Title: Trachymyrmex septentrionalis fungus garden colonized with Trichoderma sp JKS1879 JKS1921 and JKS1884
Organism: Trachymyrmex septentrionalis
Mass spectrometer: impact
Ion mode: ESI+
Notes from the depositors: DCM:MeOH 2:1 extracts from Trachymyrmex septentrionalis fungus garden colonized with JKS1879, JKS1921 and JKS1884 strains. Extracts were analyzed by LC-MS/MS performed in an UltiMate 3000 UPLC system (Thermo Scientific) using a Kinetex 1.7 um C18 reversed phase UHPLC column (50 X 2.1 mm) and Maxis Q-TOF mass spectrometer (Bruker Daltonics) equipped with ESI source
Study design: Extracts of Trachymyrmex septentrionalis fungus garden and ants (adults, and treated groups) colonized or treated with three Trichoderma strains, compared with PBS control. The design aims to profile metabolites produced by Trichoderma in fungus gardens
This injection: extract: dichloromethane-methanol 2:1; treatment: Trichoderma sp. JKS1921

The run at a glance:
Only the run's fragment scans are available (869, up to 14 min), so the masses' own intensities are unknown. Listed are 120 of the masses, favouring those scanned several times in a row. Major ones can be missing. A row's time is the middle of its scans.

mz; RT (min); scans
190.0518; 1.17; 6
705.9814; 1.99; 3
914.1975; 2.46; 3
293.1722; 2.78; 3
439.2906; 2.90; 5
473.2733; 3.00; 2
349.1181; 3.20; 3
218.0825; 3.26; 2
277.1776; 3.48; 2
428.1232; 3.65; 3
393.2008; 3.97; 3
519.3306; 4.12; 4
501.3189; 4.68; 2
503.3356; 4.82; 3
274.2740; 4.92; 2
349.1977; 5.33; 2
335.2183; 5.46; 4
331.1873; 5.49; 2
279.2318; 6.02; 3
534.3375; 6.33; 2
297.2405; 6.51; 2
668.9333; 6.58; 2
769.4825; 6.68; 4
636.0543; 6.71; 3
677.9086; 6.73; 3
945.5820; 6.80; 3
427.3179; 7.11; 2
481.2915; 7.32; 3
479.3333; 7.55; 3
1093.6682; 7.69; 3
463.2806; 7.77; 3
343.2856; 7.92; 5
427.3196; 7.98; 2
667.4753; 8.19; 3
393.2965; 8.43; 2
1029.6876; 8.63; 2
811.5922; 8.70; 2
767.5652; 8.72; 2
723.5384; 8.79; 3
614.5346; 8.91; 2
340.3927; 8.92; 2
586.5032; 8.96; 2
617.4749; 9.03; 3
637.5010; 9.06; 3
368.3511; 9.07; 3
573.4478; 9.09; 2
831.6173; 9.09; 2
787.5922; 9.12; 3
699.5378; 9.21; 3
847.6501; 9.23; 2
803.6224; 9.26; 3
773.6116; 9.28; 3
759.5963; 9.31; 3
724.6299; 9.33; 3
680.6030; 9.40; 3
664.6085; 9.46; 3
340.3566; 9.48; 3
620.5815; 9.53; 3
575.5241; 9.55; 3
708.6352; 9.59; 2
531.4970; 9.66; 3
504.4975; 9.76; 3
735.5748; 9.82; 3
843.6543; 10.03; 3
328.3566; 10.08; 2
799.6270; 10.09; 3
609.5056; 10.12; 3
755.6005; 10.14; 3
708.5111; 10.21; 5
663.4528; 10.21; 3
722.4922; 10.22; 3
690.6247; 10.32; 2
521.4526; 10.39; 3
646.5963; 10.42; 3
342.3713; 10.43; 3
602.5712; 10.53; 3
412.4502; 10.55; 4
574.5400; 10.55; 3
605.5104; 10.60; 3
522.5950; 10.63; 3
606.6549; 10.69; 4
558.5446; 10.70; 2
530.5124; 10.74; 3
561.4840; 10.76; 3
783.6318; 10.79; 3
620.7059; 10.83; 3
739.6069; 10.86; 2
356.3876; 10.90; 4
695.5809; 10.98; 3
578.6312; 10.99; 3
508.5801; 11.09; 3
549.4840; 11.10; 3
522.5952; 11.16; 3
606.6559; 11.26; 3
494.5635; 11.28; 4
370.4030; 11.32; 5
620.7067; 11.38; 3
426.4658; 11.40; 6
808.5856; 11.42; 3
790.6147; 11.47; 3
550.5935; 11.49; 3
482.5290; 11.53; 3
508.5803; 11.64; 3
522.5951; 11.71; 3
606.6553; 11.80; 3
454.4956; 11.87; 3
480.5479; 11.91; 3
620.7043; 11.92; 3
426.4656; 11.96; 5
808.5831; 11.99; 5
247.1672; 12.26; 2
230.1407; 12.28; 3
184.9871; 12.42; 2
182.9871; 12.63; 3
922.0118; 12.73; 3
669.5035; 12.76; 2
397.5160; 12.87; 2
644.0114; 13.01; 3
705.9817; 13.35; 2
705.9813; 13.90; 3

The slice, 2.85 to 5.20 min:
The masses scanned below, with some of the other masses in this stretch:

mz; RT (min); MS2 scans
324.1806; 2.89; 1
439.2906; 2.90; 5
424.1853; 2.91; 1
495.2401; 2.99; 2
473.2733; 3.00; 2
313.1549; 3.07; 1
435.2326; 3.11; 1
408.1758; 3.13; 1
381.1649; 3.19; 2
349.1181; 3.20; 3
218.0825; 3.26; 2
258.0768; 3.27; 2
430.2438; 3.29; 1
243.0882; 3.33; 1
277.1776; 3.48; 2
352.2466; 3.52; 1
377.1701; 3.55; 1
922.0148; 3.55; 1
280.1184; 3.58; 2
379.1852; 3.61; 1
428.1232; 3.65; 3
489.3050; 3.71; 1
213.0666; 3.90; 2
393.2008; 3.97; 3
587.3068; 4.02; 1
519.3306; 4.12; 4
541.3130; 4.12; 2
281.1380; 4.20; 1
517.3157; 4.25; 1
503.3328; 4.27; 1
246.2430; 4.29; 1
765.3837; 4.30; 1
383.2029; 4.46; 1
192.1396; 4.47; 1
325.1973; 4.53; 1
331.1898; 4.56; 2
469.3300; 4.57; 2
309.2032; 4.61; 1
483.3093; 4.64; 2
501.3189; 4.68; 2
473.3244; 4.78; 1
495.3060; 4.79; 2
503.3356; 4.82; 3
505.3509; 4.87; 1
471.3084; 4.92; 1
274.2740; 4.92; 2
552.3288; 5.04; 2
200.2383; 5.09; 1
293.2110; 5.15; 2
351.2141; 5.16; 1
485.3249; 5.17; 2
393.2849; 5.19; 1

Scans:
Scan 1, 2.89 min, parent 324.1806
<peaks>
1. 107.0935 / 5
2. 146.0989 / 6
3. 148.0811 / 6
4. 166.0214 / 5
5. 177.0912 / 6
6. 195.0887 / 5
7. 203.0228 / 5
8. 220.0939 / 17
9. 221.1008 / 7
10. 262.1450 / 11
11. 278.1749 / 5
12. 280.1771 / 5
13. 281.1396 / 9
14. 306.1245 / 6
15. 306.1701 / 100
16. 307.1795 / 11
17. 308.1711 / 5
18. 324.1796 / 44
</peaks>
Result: Tentative composition C17H26NO5+. (p = 0.84).
Assigned peaks:
177.0912 C11H13O2+ (loss of C6H13NO3)
262.1450 C15H20NO3+ (loss of C2H6O2)
278.1749 C16H24NO3+ (loss of CH2O2)
281.1396 C15H21O5+ (loss of C2H5N)
306.1701 C17H24NO4+ (loss of H2O)
307.1795 C17H25NO4+•
324.1796 precursor

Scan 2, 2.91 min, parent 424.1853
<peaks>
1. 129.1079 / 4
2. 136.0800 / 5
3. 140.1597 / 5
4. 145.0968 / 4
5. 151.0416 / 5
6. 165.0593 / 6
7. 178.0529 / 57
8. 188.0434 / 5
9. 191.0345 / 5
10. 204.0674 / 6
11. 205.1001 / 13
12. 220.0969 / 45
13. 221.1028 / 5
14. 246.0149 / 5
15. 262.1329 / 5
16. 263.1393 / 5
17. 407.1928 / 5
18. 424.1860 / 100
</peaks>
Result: Fragments with one fitting formula: 145.0968 C6H13N2O2+.

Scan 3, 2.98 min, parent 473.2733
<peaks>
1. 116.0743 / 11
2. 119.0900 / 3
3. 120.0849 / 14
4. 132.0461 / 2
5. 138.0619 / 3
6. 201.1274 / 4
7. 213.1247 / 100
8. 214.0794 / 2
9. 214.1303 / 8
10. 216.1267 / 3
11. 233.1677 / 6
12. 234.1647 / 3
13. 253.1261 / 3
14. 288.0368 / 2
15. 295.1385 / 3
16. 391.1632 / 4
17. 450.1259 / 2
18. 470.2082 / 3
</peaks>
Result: Likely formula C25H36N4O5 ([M+H]+, ion C25H37N4O5+). (p = 0.93). Class: Polypeptides.
Possible structures for C25H36N4O5 [M+H]+ (probability):
Ile-Phe-Pro-Pro, CCC(C)C(N)C(=O)NC(Cc1ccccc1)C(=O)N1CCCC1C(=O)N1CCCC1C(=O)O: 0.11
CCC(C)C(NC(=O)C(N)Cc1ccccc1)C(=O)N1CCCC1C(=O)N1CCCC1C(=O)O (in silico): 0.11
CC(C)CC(NC(=O)C(N)Cc1ccccc1)C(=O)N1CCCC1C(=O)N1CCCC1C(=O)O (in silico): 0.09
other: 0.69
Assigned peaks:
213.1247 C10H17N2O3+
233.1677 C14H21N2O+

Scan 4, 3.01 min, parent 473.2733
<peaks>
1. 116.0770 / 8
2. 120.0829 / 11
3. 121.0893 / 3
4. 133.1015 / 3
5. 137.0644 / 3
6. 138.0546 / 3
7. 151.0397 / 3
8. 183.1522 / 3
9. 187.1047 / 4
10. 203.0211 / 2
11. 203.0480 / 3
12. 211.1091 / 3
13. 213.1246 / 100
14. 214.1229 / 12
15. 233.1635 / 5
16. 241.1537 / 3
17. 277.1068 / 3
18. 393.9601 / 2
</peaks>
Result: The ion is C25H37N4O5+. (p = 0.98). Class: Polypeptides.
Assigned peaks:
213.1246 C10H17N2O3+
214.1229 C14H16NO+

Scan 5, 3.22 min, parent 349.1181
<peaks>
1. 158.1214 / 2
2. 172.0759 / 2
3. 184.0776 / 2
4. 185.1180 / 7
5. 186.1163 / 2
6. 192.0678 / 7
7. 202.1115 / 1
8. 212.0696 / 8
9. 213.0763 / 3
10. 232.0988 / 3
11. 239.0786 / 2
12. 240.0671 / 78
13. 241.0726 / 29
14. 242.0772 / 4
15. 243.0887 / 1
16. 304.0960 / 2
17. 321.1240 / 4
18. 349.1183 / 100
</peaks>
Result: Likely formula C20H16N2O4 ([M+H]+, ion C20H17N2O4+). (p = 0.93).
Assigned peaks:
192.0678 C10H10NO3+ (loss of C10H7NO)
240.0671 C14H10NO3+ (loss of C6H7NO)
321.1240 C19H17N2O3+ (loss of CO)
349.1183 precursor

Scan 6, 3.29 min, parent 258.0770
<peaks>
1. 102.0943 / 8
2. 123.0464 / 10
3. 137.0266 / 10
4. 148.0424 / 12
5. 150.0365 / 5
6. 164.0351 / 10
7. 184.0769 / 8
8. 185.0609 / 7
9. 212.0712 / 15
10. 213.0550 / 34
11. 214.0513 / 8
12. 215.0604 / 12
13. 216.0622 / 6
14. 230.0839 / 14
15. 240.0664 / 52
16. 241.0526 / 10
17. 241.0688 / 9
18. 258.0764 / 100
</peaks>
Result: Likely formula C14H11NO4 ([M+H]+, ion C14H12NO4+). (p = 0.96).
Possible structures for C14H11NO4 [M+H]+ (probability):
Clitocybin A, O=C1c2cc(O)cc(O)c2CN1c1ccc(O)cc1: 0.15
other: 0.85
Assigned peaks:
164.0351 C8H6NO3+ (loss of C6H6O)
184.0769 C12H10NO+ (loss of C2H2O3)
185.0609 C12H9O2+ (loss of C2H3NO2)
212.0712 C13H10NO2+ (loss of CH2O2)
213.0550 C13H9O3+ (loss of CH3NO)
214.0513 C12H8NO3+ (loss of C2H4O)
215.0604 C12H9NO3+•
230.0839 C13H12NO3+ (loss of CO)
240.0664 C14H10NO3+ (loss of H2O)
241.0526 C14H9O4+ (loss of NH3)
258.0764 precursor

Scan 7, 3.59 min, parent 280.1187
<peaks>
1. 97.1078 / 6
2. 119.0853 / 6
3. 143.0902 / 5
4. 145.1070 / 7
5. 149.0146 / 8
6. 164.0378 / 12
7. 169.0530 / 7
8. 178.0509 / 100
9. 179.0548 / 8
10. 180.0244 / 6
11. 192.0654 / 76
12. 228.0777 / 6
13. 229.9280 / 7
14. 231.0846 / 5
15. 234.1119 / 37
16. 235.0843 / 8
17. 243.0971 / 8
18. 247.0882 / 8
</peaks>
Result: Likely formula C14H17NO5 ([M+H]+, ion C14H18NO5+). (p = 0.91). Class: Carboxylic acids and derivatives.
Possible structures for C14H17NO5 [M+H]+ (probability):
CC(C)CC(C(=O)O)N1Cc2c(O)cc(O)cc2C1=O (in silico): 0.22
other: 0.78
Assigned peaks:
119.0853 C9H11+ (loss of C5H7NO5)
178.0509 C9H8NO3+ (loss of C5H10O2)
192.0654 C10H10NO3+ (loss of C4H8O2)
234.1119 C13H16NO3+ (loss of CH2O2)

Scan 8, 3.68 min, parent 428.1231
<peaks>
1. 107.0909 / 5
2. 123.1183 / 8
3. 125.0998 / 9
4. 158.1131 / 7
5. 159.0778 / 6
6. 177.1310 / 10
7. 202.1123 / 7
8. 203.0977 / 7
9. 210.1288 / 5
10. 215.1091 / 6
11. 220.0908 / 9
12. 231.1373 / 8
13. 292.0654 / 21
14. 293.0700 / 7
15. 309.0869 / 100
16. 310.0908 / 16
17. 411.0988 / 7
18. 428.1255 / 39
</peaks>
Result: Fragments with one fitting formula: 123.1183 C9H15+. Ranked ion formulas (unconfirmed): C19H23N3NaO5S+ 0.11.

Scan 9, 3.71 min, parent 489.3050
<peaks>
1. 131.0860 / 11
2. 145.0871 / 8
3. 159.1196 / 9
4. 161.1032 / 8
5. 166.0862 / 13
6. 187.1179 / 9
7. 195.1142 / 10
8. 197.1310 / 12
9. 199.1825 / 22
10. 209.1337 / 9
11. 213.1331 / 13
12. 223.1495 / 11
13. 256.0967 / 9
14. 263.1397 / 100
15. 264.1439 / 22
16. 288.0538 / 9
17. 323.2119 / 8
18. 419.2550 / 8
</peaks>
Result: Likely formula C26H40N4O5 ([M+H]+, ion C26H41N4O5+). (p = 0.87). Class: Polypeptides. This scan alone may not settle the call.
Possible structures for C26H40N4O5 [M+H]+ (probability):
CCC(C)C(NC(=O)C(N)CC(C)C)C(=O)N1CCCC1C(=O)NC(Cc1ccccc1)C(=O)O (in silico): 0.05
CCC(C)C(N)C(=O)NC(C(=O)N1CCCC1C(=O)NC(Cc1ccccc1)C(=O)O)C(C)CC (in silico): 0.03
CC(C)CC(N)C(=O)NC(CC(C)C)C(=O)N1CCCC1C(=O)NC(Cc1ccccc1)C(=O)O (in silico): 0.03
CCC(C)C(N)C(=O)NC(CC(C)C)C(=O)N1CCCC1C(=O)NC(Cc1ccccc1)C(=O)O (in silico): 0.03
other: 0.86
Assigned peaks:
131.0860 C10H11+
145.0871 C7H13O3+
161.1032 C5H13N4O2+
195.1142 C10H15N2O2+
197.1310 C10H17N2O2+
199.1825 C11H23N2O+
209.1337 C16H17+
223.1495 C17H19+
263.1397 C14H19N2O3+
419.2550 C23H35N2O5+ (loss of C3H6N2)

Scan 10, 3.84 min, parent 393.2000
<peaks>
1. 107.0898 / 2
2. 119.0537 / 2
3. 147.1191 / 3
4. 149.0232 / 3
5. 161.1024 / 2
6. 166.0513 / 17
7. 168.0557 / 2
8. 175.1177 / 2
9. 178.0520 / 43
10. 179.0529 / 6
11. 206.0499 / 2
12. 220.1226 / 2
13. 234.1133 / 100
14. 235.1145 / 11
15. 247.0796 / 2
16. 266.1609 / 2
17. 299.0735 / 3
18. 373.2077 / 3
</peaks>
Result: Likely formula C20H28N2O6 ([M+H]+, ion C20H29N2O6+). (p = 0.80). Class: Carboxylic acids and derivatives.
Assigned peaks:
166.0513 C8H8NO3+
178.0520 C9H8NO3+
234.1133 C13H16NO3+ (loss of C7H13NO3)

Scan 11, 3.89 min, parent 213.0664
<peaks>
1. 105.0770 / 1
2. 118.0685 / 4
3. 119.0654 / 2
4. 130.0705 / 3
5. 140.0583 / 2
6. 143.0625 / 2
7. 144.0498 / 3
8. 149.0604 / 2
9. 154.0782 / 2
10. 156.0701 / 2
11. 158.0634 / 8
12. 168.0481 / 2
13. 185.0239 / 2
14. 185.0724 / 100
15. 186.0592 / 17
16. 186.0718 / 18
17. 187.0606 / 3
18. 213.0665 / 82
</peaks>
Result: Likely 2-Amino-3H-phenoxazin-3-one, Nc1cc2nc3ccccc3oc-2cc1=O (C12H8N2O2, [M+H]+). This scan alone may not settle the call. (p = 0.79).
Possible structures for C12H8N2O2 [M+H]+ (probability):
2-Amino-3H-phenoxazin-3-one, Nc1cc2nc3ccccc3oc-2cc1=O: 0.79
other: 0.21
Assigned peaks:
185.0724 C11H9N2O+ (loss of CO)
213.0665 precursor

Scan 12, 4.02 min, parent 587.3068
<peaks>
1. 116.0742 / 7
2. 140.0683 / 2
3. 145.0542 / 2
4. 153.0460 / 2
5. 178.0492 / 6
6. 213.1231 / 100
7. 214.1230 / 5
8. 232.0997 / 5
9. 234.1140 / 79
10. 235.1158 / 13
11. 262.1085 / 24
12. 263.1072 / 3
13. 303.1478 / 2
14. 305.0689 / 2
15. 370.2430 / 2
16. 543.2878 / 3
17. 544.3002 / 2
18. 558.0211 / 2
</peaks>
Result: Tentative composition C30H43N4O8+. Another ion of the same compound would help confirm this. (p = 0.64).
Assigned peaks:
213.1231 C10H17N2O3+
214.1230 C14H16NO+
232.0997 C13H14NO3+
234.1140 C13H16NO3+
262.1085 C14H16NO4+

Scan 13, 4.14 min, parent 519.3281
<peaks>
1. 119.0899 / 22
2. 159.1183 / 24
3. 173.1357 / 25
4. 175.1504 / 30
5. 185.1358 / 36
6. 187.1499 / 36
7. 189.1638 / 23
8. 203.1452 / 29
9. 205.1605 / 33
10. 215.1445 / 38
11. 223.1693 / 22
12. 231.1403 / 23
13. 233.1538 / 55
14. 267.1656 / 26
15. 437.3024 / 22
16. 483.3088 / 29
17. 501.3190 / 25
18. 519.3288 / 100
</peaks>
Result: Neutral losses: H2O to 501.3190, 2 H2O to 483.3088. Fragments with one fitting formula: 159.1183 C12H15+. Ranked ion formulas (unconfirmed): C29H47N2O4S+ 0.13.

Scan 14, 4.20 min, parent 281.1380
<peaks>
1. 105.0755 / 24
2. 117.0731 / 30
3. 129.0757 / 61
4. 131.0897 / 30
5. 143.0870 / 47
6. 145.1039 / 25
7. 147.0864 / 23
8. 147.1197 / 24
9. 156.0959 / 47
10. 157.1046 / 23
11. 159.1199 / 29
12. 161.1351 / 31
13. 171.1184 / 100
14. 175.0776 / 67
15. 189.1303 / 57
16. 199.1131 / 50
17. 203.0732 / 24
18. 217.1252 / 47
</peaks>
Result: The ion is C15H21O5+. This scan alone may not settle the call.

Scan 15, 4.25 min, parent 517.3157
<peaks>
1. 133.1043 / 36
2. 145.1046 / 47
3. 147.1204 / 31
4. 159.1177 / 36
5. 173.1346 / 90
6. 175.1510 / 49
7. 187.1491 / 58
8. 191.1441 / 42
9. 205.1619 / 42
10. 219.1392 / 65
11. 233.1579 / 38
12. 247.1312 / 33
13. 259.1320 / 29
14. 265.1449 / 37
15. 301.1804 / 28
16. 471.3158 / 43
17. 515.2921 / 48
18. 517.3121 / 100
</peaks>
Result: Neutral losses: CH2O2 to 471.3158. Fragments with one fitting formula: 173.1346 C13H17+, 159.1177 C12H15+.

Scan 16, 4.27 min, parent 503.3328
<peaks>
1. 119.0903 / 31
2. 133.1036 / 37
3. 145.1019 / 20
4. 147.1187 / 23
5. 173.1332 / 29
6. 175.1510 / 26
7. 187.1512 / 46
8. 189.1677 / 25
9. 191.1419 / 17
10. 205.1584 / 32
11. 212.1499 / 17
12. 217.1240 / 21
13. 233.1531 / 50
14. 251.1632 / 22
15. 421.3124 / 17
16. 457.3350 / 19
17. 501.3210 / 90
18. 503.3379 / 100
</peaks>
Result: Tentative composition C30H47O6+.

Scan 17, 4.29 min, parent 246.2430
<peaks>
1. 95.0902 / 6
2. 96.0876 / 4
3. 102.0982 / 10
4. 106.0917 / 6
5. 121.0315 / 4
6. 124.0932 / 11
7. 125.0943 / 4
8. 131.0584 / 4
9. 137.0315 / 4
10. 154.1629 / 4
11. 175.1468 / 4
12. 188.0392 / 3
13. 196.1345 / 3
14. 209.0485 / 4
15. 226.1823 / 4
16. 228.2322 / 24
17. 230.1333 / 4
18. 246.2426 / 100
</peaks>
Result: Tentative composition C14H32NO2+.

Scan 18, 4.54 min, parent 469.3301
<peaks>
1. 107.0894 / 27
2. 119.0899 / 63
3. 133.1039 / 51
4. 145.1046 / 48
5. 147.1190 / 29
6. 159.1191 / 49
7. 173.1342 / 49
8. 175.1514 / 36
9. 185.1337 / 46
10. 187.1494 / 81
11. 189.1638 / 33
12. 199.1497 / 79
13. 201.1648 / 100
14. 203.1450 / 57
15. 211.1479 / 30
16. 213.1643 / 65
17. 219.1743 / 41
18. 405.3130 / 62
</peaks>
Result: The ion is C30H45O4+. (p = 1.00).
Assigned peaks:
173.1342 C13H17+
185.1337 C14H17+
187.1494 C14H19+
189.1638 C14H21+
199.1497 C15H19+
201.1648 C15H21+
203.1450 C14H19O+
211.1479 C16H19+
213.1643 C16H21+
219.1743 C15H23O+

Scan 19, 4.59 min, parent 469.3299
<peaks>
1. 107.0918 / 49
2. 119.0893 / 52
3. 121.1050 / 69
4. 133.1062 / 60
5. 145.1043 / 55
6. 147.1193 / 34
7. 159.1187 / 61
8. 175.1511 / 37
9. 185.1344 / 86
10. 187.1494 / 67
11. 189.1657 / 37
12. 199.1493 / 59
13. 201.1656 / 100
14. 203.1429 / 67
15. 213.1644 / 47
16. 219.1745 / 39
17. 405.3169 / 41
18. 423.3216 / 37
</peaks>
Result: The ion is C30H45O4+. (p = 1.00). Class: Prenol lipids.
Assigned peaks:
159.1187 C12H15+
185.1344 C14H17+
187.1494 C14H19+
189.1657 C14H21+
199.1493 C15H19+
201.1656 C15H21+
203.1429 C14H19O+
213.1644 C16H21+
219.1745 C15H23O+
405.3169 C29H41O+ (loss of CH2O2 + H2O)

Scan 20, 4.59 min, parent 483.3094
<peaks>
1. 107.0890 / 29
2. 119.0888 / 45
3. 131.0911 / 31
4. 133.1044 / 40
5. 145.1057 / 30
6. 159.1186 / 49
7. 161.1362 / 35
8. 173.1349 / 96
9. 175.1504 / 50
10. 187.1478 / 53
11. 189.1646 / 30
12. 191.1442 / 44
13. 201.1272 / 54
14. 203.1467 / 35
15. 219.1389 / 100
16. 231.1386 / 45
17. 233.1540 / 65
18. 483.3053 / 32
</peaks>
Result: The ion is C30H43O5+. (p = 0.96).
Assigned peaks:
159.1186 C12H15+
175.1504 C13H19+
187.1478 C14H19+
189.1646 C14H21+
191.1442 C13H19O+
201.1272 C14H17O+
219.1389 C14H19O2+
231.1386 C15H19O2+
233.1540 C15H21O2+

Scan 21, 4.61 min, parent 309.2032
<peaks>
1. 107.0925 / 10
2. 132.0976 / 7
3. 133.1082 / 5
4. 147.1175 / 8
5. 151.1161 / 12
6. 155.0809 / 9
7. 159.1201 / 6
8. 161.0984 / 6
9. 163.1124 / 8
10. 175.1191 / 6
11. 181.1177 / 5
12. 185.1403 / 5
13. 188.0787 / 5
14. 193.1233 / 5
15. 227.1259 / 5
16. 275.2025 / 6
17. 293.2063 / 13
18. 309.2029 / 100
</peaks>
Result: No annotation.

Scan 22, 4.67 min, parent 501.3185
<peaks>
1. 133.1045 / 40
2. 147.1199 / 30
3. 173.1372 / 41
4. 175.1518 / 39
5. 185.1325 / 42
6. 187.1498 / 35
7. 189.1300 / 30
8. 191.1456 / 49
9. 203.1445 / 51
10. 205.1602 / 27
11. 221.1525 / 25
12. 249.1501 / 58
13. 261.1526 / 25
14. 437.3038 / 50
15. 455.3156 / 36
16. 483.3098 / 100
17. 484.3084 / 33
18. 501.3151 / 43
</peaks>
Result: Tentative composition C30H45O6+.

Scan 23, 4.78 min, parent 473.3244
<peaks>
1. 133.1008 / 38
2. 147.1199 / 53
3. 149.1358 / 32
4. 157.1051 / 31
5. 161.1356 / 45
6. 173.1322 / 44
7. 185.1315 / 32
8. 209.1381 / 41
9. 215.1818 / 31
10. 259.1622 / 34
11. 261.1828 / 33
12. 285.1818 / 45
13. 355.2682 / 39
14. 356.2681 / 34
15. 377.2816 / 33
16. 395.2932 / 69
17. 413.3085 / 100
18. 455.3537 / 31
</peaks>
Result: Tentative composition C29H45O5+.

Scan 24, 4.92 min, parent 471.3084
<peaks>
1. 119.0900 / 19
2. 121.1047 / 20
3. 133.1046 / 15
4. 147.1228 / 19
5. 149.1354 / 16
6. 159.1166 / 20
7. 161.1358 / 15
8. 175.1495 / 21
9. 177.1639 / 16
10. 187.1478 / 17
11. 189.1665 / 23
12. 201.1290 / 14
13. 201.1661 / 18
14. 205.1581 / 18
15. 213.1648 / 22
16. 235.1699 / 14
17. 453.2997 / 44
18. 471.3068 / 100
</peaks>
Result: Neutral losses: H2O to 453.2997.

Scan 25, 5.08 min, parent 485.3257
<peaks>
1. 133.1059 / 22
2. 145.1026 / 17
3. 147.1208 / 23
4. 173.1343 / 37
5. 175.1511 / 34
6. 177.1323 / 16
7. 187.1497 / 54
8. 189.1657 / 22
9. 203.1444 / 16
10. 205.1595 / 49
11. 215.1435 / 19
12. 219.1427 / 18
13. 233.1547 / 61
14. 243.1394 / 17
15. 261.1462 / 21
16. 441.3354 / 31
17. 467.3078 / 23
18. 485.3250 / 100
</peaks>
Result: The ion is C30H45O5+. (p = 0.98).
Assigned peaks:
145.1026 C11H13+
173.1343 C13H17+
187.1497 C14H19+
189.1657 C14H21+
203.1444 C14H19O+
205.1595 C14H21O+
215.1435 C15H19O+
233.1547 C15H21O2+
243.1394 C16H19O2+
441.3354 C29H45O3+ (loss of CO2)
485.3250 precursor

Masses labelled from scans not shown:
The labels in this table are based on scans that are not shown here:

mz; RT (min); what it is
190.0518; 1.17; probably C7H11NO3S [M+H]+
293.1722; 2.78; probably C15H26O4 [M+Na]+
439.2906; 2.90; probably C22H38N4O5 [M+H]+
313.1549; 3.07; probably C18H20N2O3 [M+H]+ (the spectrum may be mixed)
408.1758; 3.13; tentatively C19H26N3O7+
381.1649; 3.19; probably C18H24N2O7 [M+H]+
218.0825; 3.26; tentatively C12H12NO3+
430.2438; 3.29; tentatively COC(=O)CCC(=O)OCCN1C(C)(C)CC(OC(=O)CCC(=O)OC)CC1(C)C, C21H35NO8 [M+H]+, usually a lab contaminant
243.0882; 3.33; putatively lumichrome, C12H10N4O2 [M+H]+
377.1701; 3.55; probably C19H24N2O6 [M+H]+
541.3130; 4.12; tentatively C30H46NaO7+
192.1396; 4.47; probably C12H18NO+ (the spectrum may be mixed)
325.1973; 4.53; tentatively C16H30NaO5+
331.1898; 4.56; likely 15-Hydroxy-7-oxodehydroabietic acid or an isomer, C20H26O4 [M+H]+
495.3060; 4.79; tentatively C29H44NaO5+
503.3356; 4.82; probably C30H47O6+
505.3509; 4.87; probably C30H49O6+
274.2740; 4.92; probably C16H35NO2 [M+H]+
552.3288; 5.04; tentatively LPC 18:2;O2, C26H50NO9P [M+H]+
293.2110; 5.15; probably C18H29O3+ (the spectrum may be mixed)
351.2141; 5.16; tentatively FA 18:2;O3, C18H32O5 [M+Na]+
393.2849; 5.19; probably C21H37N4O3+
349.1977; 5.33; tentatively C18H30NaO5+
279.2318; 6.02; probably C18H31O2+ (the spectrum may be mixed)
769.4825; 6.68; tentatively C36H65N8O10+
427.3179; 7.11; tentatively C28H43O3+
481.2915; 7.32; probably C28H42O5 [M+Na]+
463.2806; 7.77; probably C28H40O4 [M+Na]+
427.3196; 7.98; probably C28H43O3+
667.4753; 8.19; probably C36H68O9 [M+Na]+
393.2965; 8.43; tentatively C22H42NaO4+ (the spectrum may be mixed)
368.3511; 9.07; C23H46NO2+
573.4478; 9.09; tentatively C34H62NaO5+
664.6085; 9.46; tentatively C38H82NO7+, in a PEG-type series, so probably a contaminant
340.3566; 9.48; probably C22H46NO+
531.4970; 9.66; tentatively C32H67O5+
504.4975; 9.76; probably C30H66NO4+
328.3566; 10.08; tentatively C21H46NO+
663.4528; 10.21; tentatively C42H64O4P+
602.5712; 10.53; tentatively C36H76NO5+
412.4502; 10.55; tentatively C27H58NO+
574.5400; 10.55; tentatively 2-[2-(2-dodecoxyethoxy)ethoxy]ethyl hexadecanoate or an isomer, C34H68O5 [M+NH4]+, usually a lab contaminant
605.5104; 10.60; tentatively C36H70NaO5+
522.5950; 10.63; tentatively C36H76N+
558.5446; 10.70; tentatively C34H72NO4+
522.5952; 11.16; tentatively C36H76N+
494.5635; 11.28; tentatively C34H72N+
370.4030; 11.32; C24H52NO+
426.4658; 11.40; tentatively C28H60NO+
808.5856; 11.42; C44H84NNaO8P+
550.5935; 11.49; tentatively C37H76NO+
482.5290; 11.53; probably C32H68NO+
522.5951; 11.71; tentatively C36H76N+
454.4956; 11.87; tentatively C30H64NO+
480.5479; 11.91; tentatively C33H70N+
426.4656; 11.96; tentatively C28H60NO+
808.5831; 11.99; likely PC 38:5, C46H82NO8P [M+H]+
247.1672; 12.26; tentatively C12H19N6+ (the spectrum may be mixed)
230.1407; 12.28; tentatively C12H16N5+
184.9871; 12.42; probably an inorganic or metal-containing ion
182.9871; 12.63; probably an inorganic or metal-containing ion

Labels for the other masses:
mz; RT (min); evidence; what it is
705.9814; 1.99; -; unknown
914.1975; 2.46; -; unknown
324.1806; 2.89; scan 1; tentatively C17H26NO5+
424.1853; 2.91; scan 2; unknown
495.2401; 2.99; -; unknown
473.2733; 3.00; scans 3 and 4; probably C25H36N4O5 [M+H]+
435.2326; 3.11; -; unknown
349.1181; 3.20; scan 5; probably C20H16N2O4 [M+H]+
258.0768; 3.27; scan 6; probably C14H11NO4 [M+H]+
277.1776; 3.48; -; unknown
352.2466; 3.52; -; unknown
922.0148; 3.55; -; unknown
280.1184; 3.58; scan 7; probably C14H17NO5 [M+H]+
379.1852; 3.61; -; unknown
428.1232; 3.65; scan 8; unknown
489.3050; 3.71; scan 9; probably C26H40N4O5 [M+H]+
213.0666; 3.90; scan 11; likely 2-Amino-3H-phenoxazin-3-one, C12H8N2O2 [M+H]+
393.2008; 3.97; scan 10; probably C20H28N2O6 [M+H]+
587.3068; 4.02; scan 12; tentatively C30H43N4O8+
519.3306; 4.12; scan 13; unknown
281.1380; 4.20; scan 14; probably C15H21O5+
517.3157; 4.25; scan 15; unknown
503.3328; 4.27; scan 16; tentatively C30H47O6+
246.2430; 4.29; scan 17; tentatively C14H32NO2+
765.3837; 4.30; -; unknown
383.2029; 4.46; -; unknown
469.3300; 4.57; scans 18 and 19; C30H45O4+
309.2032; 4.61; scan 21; unknown
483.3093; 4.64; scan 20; C30H43O5+
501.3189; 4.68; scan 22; tentatively C30H45O6+
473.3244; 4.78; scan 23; tentatively C29H45O5+
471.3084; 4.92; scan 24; unknown
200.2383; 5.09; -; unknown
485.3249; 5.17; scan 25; C30H45O5+
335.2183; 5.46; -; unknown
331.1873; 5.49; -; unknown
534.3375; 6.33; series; probably a PEG-type polymer or detergent, one of a series with steps of C2H4O
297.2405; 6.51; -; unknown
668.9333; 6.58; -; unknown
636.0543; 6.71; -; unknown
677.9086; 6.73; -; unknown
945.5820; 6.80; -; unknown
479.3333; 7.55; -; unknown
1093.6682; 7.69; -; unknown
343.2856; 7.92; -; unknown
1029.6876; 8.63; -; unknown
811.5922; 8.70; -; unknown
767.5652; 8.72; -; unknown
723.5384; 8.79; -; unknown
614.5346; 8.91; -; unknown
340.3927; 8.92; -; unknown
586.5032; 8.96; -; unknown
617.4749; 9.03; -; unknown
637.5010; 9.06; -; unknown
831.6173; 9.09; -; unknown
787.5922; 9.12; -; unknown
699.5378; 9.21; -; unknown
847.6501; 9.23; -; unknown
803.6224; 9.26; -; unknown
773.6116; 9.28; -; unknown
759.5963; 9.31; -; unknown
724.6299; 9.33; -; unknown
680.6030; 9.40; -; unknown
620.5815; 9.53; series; probably a PEG-type polymer or detergent, one of a series with steps of C2H4O
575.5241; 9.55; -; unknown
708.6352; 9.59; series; probably a PEG-type polymer or detergent, one of a series with steps of C2H4O
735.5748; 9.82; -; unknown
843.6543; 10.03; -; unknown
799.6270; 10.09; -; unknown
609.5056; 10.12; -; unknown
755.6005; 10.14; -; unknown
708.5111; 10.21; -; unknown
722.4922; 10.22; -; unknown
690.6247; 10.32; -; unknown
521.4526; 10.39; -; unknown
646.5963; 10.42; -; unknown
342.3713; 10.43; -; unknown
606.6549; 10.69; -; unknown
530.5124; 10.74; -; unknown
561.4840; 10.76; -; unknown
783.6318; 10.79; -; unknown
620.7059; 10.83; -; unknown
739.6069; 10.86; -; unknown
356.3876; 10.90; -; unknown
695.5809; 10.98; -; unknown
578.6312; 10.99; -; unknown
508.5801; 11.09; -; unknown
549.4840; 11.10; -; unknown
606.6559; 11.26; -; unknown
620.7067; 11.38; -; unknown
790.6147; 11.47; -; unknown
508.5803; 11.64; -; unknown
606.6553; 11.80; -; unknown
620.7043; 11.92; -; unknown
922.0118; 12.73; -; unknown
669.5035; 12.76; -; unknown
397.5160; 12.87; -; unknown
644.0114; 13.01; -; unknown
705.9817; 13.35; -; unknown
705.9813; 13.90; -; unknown